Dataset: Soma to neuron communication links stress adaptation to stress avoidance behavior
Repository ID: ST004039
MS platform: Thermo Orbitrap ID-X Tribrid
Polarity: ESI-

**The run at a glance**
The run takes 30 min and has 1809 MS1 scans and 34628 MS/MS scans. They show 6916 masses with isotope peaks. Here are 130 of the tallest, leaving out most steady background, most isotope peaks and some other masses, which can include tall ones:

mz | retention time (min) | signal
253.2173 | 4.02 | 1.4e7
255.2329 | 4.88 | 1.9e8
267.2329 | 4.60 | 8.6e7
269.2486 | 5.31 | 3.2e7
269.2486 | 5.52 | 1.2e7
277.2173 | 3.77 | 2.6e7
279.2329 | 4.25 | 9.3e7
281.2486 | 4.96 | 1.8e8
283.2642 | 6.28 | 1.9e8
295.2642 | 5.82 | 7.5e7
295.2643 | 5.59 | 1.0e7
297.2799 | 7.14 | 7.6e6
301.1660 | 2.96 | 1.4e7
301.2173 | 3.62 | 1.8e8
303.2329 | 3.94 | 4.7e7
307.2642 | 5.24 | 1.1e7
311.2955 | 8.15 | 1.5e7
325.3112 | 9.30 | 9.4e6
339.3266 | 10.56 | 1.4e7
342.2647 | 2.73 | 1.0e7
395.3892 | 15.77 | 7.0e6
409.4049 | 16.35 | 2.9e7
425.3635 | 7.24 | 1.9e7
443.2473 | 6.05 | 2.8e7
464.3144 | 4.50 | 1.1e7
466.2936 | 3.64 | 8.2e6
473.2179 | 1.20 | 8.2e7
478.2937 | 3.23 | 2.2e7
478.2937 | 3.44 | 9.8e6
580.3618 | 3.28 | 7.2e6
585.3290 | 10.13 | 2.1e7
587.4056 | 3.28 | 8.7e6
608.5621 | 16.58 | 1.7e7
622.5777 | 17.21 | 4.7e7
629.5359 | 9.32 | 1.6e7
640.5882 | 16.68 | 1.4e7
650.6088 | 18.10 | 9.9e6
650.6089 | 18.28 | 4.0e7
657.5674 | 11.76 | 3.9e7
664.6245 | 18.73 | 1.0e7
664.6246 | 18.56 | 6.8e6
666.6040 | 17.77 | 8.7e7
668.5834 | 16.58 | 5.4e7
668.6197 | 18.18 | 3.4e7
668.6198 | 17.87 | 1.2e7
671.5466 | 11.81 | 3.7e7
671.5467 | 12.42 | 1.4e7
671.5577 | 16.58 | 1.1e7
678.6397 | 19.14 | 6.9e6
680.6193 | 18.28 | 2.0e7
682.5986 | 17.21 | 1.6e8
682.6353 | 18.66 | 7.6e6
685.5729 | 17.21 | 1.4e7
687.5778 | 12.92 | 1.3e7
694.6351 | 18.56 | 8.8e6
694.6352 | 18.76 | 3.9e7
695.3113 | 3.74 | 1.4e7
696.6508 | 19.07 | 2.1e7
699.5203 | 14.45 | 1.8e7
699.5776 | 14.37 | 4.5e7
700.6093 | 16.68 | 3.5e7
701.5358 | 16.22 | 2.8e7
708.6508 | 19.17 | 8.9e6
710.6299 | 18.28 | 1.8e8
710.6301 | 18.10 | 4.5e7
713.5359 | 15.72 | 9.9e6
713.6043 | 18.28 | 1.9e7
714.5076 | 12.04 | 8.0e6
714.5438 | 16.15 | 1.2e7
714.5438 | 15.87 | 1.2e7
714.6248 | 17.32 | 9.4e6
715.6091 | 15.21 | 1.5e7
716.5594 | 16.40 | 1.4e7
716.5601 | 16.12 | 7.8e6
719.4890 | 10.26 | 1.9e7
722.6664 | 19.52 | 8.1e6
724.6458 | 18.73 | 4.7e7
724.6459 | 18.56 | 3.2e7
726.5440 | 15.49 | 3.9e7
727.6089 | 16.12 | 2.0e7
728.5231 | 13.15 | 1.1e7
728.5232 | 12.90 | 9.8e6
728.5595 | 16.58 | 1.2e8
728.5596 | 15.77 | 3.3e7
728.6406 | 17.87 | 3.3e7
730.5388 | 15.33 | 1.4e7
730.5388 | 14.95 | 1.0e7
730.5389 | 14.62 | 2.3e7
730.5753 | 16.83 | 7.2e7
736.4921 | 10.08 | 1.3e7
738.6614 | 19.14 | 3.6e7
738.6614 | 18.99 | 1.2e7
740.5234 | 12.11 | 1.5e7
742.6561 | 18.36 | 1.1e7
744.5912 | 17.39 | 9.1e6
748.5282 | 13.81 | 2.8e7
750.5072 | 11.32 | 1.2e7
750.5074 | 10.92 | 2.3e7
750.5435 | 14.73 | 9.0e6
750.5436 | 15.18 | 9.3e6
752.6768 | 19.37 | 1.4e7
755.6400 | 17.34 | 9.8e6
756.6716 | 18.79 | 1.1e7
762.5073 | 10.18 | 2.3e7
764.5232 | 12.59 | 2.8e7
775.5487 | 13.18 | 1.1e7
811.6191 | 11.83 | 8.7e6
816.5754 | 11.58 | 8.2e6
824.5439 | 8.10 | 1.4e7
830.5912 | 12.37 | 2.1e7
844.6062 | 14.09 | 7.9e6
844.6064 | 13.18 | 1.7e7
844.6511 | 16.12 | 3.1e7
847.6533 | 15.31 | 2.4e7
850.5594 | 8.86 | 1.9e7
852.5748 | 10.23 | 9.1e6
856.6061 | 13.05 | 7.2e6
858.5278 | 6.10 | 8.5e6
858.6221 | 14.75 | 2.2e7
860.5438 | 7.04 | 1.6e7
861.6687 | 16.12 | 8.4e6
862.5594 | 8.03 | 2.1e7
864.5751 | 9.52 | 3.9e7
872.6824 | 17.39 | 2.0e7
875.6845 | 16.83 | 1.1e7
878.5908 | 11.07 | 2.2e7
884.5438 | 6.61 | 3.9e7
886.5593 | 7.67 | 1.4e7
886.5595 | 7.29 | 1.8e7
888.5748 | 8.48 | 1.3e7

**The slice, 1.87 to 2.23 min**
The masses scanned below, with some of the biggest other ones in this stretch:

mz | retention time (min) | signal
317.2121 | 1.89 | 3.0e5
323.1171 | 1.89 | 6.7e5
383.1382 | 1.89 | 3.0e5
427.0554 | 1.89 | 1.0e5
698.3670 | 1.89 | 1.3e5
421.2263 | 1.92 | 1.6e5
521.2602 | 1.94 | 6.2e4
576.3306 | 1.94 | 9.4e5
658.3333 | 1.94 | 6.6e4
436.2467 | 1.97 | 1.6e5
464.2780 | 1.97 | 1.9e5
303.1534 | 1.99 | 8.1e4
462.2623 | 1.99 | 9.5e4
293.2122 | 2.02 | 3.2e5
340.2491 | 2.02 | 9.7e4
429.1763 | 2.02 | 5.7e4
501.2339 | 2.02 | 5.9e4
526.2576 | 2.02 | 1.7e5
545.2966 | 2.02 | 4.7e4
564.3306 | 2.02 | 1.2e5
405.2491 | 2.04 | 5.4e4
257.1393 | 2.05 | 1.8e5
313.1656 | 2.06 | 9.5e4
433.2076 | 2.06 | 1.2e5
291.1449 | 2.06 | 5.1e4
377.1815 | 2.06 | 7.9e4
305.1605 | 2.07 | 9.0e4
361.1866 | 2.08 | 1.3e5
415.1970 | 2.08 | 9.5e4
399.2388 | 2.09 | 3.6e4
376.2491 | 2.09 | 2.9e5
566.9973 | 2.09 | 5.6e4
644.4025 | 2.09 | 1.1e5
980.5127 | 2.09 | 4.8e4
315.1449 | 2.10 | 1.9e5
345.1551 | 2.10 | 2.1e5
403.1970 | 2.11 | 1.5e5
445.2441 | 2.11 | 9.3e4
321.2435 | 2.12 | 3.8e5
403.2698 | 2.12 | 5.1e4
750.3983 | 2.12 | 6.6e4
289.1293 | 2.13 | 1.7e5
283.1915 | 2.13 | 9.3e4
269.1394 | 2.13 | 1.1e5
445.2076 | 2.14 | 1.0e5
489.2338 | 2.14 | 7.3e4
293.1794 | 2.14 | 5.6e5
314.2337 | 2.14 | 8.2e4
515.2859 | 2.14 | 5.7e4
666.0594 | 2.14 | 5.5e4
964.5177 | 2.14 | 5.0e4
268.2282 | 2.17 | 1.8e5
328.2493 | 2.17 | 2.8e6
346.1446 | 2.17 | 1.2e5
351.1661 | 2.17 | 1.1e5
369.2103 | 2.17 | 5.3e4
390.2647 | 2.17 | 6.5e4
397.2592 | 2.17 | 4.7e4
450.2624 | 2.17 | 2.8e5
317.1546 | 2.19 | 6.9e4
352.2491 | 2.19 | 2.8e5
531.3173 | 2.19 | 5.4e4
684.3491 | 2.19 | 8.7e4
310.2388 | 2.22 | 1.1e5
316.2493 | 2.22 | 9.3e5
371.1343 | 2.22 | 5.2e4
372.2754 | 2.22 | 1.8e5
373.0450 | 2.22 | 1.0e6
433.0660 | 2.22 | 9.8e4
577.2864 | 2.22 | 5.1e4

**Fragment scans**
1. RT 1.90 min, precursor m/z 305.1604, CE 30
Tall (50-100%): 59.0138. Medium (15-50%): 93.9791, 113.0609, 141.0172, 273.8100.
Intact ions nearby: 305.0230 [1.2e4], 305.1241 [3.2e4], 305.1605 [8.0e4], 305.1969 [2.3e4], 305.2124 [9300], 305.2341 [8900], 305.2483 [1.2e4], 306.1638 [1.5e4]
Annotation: Best ion formula, uncertain: C14H25O7-. A better scan would help confirm this. (p = 0.72) The spectrum may be mixed.
Assigned peaks: m/z 59.0138 C2H3O2-; m/z 113.0609 C6H9O2-

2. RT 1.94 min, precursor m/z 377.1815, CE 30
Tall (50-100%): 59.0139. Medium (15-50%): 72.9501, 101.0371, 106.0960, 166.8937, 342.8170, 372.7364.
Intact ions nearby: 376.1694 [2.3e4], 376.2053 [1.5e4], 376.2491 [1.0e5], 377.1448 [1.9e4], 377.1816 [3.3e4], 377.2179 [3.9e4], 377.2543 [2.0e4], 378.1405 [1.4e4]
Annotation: Ion formula C17H29O9-; adduct and structure open. A better scan would help confirm this. Much of the strong signal is not assigned to this ion. The spectrum may be mixed.

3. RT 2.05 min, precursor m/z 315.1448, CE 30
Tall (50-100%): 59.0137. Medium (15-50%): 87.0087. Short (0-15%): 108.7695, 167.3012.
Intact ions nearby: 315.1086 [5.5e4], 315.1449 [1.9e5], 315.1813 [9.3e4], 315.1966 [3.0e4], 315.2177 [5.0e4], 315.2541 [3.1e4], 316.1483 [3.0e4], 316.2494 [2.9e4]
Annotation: Best ion formula, uncertain: C15H23O7-. (p = 0.68) The spectrum may be mixed.
Assigned peaks: m/z 59.0137 C2H3O2-; m/z 87.0087 C3H3O3-

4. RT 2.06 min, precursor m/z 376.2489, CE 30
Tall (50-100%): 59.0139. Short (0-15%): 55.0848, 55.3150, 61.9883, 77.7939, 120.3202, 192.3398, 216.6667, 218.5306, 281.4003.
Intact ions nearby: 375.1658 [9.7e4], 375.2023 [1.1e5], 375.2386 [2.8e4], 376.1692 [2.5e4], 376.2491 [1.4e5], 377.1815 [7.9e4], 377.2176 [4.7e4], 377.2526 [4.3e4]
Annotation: Best ion formula, uncertain: C22H34NO4-. (p = 0.68).
Assigned peaks: m/z 59.0139 C2H3O2-

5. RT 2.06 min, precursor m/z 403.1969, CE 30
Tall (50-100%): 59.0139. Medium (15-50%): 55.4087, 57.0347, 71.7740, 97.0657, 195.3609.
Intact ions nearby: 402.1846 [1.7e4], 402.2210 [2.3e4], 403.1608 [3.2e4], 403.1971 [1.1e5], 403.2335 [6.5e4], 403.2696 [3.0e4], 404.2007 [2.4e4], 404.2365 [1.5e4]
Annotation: Ion formula C19H31O9-; adduct and structure open. (p = 0.97) The spectrum may be mixed.
Assigned peaks: m/z 57.0347 C3H5O-; m/z 59.0139 C2H3O2-; m/z 97.0657 C6H9O-

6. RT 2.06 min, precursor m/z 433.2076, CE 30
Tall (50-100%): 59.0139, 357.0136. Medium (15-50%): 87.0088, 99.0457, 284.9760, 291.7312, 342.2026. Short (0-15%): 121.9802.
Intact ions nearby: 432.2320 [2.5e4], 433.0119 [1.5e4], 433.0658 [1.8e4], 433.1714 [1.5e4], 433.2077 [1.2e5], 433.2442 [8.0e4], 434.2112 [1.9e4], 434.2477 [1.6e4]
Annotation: Best ion formula, uncertain: C20H33O10-. A better scan would help confirm this. (p = 0.89) The spectrum may be mixed.
Assigned peaks: m/z 59.0139 C2H3O2-; m/z 87.0088 C3H3O3-; m/z 99.0457 C5H7O2-

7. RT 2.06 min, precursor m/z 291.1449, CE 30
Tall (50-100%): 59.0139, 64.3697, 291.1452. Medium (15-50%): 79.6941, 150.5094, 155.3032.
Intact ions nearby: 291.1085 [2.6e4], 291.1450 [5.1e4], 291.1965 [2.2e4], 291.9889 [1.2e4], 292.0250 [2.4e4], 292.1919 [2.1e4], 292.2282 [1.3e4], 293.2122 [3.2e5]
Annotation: Ion formula C13H23O7-; adduct and structure open. This ion alone may not settle the call. Much of the strong signal is not assigned to this ion.

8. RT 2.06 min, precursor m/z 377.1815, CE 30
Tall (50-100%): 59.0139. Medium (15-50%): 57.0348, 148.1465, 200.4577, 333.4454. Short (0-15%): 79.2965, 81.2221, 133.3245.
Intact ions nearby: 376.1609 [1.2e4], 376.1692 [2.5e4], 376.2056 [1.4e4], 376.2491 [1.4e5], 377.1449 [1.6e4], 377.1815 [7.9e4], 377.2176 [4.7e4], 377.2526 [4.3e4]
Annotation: Best ion formula, uncertain: C17H29O9-. (p = 0.89) The spectrum may be mixed.
Assigned peaks: m/z 57.0348 C3H5O-; m/z 59.0139 C2H3O2-

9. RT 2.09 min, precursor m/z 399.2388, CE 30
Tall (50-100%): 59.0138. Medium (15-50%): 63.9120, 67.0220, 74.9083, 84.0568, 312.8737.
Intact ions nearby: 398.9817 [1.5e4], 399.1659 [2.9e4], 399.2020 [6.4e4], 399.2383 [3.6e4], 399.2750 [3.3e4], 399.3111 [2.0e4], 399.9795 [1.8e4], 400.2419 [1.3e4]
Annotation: Ion formula C21H35O7-; adduct and structure open. A better scan would help confirm this. The spectrum may be mixed.

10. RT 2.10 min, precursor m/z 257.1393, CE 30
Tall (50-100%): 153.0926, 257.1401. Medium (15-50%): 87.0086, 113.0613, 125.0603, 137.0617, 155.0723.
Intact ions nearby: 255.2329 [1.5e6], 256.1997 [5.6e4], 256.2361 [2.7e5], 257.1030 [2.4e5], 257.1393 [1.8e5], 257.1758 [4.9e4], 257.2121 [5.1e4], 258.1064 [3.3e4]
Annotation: Best ion formula, uncertain: C13H21O5-. (p = 0.83) The spectrum may be mixed.
Assigned peaks: m/z 87.0086 C3H3O3-; m/z 113.0613 C6H9O2-; m/z 125.0603 C7H9O2-; m/z 137.0617 C8H9O2-; m/z 153.0926 C9H13O2-; m/z 155.0723 C8H11O3-; m/z 257.1401 C13H21O5- precursor

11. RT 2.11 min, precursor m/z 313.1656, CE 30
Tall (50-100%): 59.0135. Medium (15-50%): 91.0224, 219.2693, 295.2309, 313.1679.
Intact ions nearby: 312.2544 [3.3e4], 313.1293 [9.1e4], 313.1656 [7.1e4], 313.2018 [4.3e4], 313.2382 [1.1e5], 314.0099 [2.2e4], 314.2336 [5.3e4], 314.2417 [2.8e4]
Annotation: Best ion formula, uncertain: C16H25O6-. A better scan would help confirm this. (p = 0.88) The spectrum may be mixed.
Assigned peaks: m/z 59.0135 C2H3O2-; m/z 313.1679 C16H25O6- precursor

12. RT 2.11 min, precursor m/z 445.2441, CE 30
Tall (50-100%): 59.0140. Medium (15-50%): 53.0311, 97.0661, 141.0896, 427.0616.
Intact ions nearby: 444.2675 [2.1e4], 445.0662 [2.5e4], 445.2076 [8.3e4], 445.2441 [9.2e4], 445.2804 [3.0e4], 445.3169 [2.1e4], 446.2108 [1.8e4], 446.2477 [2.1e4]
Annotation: Best ion formula, uncertain: C22H37O9-. A better scan would help confirm this. (p = 0.70) The spectrum may be mixed.
Assigned peaks: m/z 59.0140 C2H3O2-; m/z 97.0661 C6H9O-

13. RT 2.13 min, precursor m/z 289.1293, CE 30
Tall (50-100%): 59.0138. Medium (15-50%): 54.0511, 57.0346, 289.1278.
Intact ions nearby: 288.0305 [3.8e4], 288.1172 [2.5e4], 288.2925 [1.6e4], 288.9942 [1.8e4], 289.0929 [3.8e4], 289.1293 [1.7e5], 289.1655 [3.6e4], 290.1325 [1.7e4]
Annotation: Best ion formula, uncertain: C13H21O7-. (p = 0.73).
Assigned peaks: m/z 57.0346 C3H5O-; m/z 59.0138 C2H3O2-; m/z 289.1278 C13H21O7- precursor

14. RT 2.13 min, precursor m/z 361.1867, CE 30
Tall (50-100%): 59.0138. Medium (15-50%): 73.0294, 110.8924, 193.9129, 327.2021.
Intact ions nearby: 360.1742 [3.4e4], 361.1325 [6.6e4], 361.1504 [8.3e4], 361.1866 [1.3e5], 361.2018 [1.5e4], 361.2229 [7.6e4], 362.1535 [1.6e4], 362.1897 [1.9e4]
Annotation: Ion formula C17H29O8-; adduct and structure open. (p = 0.98).
Assigned peaks: m/z 59.0138 C2H3O2-; m/z 73.0294 C3H5O2-

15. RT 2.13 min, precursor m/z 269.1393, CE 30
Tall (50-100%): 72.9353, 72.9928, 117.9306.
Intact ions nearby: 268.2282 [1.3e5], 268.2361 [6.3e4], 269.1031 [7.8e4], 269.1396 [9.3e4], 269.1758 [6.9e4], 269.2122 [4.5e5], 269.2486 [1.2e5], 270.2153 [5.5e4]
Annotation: Best ion formula, uncertain: C14H21O5-. The spectrum may be mixed.

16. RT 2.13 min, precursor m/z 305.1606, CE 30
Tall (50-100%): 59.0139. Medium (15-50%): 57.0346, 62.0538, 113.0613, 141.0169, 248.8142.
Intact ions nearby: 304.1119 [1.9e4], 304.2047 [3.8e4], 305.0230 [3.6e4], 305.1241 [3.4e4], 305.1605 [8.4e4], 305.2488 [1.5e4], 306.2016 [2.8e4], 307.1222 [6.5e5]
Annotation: Best ion formula, uncertain: C14H25O7-. A better scan would help confirm this. (p = 0.79) The spectrum may be mixed.
Assigned peaks: m/z 57.0346 C3H5O-; m/z 59.0139 C2H3O2-; m/z 113.0613 C6H9O2-

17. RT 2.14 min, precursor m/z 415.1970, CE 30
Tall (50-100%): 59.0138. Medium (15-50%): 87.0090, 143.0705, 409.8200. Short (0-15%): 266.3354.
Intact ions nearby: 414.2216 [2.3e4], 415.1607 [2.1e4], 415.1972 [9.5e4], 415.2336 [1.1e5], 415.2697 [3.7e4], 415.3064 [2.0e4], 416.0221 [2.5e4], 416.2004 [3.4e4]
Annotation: Best ion formula, uncertain: C20H31O9-. (p = 0.67) The spectrum may be mixed.
Assigned peaks: m/z 59.0138 C2H3O2-; m/z 87.0090 C3H3O3-; m/z 143.0705 C7H11O3-

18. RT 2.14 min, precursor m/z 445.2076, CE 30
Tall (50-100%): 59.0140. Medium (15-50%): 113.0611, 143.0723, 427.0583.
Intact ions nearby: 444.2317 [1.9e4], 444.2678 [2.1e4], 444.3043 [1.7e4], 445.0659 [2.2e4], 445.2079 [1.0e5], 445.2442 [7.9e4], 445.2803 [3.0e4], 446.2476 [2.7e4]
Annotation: Best ion formula, uncertain: C21H33O10-. (p = 0.64) The spectrum may be mixed.
Assigned peaks: m/z 59.0140 C2H3O2-; m/z 113.0611 C6H9O2-; m/z 143.0723 C7H11O3-

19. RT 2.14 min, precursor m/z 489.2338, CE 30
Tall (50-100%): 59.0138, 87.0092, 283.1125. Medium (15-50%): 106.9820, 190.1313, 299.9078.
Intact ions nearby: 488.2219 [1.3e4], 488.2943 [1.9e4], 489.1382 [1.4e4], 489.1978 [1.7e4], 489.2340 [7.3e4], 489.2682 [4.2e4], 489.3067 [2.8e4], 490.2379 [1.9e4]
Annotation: Best ion formula, uncertain: C23H37O11-. A better scan would help confirm this. Much of the strong signal is not assigned to this ion. The spectrum may be mixed.

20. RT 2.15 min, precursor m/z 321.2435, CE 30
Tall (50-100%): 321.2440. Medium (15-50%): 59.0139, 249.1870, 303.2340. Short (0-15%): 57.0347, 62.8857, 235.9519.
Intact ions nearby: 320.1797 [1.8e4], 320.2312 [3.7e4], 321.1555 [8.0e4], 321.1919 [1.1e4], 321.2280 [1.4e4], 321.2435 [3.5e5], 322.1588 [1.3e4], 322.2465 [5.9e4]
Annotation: C20H33O3-; most likely C20H34O3 as [M-H]-. No structure assigned. (p = 0.94).
Assigned peaks: m/z 57.0347 C3H5O-; m/z 59.0139 C2H3O2-; m/z 249.1870 C16H25O2- (loss of C4H8O); m/z 321.2440 C20H33O3- precursor

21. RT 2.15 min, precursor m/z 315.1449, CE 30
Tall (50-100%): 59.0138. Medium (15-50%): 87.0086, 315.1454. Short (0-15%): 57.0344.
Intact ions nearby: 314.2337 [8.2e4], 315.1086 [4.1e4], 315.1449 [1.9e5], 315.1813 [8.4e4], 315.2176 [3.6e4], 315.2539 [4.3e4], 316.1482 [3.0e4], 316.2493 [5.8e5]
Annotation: Best ion formula, uncertain: C15H23O7-. (p = 0.79) The spectrum may be mixed.
Assigned peaks: m/z 57.0344 C3H5O-; m/z 59.0138 C2H3O2-; m/z 87.0086 C3H3O3-; m/z 315.1454 C15H23O7- precursor

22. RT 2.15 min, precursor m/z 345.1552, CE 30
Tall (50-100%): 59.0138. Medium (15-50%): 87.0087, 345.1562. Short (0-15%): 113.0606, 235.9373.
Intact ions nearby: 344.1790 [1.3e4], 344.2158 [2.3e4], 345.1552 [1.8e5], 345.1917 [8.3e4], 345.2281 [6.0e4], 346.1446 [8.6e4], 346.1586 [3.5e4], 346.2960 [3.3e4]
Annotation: Ion formula C16H25O8-; adduct and structure open. (p = 0.90).
Assigned peaks: m/z 59.0138 C2H3O2-; m/z 87.0087 C3H3O3-; m/z 113.0606 C6H9O2-; m/z 345.1562 C16H25O8- precursor

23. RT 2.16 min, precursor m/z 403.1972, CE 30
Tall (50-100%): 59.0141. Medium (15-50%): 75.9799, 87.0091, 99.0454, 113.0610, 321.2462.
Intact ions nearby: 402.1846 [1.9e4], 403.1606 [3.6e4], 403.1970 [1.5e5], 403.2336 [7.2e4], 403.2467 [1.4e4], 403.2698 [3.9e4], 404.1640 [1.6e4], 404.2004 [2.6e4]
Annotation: Best ion formula, uncertain: C19H31O9-. (p = 0.88) The spectrum may be mixed.
Assigned peaks: m/z 59.0141 C2H3O2-; m/z 87.0091 C3H3O3-; m/z 99.0454 C5H7O2-; m/z 113.0610 C6H9O2-

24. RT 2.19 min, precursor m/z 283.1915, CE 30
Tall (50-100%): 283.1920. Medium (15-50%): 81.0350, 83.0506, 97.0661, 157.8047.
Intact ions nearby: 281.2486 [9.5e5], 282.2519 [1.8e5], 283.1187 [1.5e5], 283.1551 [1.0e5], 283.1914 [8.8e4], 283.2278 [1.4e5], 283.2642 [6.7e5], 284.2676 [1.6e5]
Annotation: Ion formula C16H27O4-; adduct and structure open. (p = 0.99).
Assigned peaks: m/z 81.0350 C5H5O-; m/z 83.0506 C5H7O-; m/z 97.0661 C6H9O-; m/z 283.1920 C16H27O4- precursor

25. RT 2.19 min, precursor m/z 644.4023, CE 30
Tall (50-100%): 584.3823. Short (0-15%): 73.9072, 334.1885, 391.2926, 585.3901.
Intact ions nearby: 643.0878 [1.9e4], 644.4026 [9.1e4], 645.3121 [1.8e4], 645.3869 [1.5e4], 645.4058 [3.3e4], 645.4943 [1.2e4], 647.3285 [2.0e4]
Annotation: Best ion formula, uncertain: C34H54N5O7-. (p = 0.54).
Assigned peaks: m/z 334.1885 C16H24N5O3-; m/z 391.2926 C18H39N4O5-; m/z 584.3823 C32H50N5O5- (loss of C2H4O2)

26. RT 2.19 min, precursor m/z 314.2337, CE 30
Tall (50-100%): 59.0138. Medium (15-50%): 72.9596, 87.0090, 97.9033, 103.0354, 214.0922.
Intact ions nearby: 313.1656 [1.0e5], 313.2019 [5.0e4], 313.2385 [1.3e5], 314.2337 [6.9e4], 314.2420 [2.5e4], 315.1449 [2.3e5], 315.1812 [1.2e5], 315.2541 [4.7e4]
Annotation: Best ion formula, uncertain: C17H32NO4-. This ion alone may not settle the call. (p = 0.77) The spectrum may be mixed.
Assigned peaks: m/z 59.0138 C2H3O2-; m/z 87.0090 C3H3O3-

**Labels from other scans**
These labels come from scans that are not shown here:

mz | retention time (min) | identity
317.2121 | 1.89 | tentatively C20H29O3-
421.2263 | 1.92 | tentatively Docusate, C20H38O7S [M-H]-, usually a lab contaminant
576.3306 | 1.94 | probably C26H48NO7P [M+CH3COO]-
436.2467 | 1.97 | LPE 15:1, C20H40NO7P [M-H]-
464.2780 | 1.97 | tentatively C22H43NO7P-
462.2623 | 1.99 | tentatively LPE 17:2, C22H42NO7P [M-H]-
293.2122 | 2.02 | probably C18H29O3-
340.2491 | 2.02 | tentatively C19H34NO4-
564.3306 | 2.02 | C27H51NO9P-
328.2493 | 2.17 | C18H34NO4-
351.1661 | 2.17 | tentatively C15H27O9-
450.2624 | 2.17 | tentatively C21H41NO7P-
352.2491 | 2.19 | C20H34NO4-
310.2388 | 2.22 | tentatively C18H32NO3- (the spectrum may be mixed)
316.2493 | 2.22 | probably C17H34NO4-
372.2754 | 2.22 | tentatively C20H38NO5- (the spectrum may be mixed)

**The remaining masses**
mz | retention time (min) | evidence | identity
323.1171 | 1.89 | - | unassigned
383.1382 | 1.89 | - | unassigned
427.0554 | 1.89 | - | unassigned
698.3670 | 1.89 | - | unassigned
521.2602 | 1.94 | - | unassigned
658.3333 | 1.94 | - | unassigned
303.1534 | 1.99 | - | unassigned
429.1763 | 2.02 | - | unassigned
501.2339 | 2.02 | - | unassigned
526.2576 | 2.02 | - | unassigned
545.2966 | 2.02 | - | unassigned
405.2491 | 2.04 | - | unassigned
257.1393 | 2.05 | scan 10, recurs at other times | tentatively C13H21O5- (the spectrum may be mixed) (perhaps background, or a peak's tail)
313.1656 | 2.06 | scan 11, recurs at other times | tentatively C16H25O6- (the spectrum may be mixed) (perhaps background, or a peak's tail)
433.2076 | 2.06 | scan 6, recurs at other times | tentatively C20H33O10- (the spectrum may be mixed) (perhaps background, or a peak's tail)
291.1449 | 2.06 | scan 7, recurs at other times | probably C13H23O7- (the spectrum may be mixed) (perhaps background, or a peak's tail)
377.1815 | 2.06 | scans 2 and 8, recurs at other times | probably C17H29O9- (the spectrum may be mixed) (perhaps background, or a peak's tail)
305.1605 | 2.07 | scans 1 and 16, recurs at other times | tentatively C14H25O7- (the spectrum may be mixed) (perhaps background, or a peak's tail)
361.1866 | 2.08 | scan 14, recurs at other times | C17H29O8- (perhaps background, or a peak's tail)
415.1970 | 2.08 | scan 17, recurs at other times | tentatively C20H31O9- (the spectrum may be mixed) (perhaps background, or a peak's tail)
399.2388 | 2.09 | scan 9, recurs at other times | probably C21H35O7- (the spectrum may be mixed) (perhaps background, or a peak's tail)
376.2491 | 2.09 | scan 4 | tentatively C22H34NO4-
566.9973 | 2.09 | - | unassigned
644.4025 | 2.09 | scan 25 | tentatively C34H54N5O7-
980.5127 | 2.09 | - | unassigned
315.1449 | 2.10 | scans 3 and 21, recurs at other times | tentatively C15H23O7- (the spectrum may be mixed) (perhaps background, or a peak's tail)
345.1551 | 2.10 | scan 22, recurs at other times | C16H25O8- (perhaps background, or a peak's tail)
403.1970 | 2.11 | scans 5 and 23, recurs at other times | C19H31O9- (the spectrum may be mixed) (perhaps background, or a peak's tail)
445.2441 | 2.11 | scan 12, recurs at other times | tentatively C22H37O9- (the spectrum may be mixed) (perhaps background, or a peak's tail)
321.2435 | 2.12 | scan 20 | probably C20H34O3 [M-H]-
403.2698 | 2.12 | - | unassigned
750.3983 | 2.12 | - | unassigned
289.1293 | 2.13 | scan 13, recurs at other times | tentatively C13H21O7- (perhaps background, or a peak's tail)
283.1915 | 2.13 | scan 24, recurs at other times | C16H27O4- (perhaps background, or a peak's tail)
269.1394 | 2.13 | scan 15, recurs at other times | tentatively C14H21O5- (the spectrum may be mixed) (perhaps background, or a peak's tail)
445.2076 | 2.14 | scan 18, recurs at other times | tentatively C21H33O10- (the spectrum may be mixed) (perhaps background, or a peak's tail)
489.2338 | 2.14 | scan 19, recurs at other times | tentatively C23H37O11- (the spectrum may be mixed) (perhaps background, or a peak's tail)
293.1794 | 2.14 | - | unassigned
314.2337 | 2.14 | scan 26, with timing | probably [M+HCOO]- of the molecule that gives 328.2493 (C16H31NO2)
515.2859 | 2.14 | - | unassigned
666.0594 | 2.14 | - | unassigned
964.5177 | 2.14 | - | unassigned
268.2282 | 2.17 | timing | probably [M-H]- of the molecule that gives 328.2493 (C16H31NO2)
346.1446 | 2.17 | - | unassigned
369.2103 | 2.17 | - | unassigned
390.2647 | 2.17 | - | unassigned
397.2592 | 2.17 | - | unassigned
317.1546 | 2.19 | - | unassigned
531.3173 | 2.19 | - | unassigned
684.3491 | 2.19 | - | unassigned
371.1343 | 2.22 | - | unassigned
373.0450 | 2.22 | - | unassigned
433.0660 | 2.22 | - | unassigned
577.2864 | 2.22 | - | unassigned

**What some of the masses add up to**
- At 2.17 min, 3 masses probably come from one molecule, C16H31NO2: 328.2493 [M+CH3COO]-, 268.2282 [M-H]- and 314.2337 [M+HCOO]-.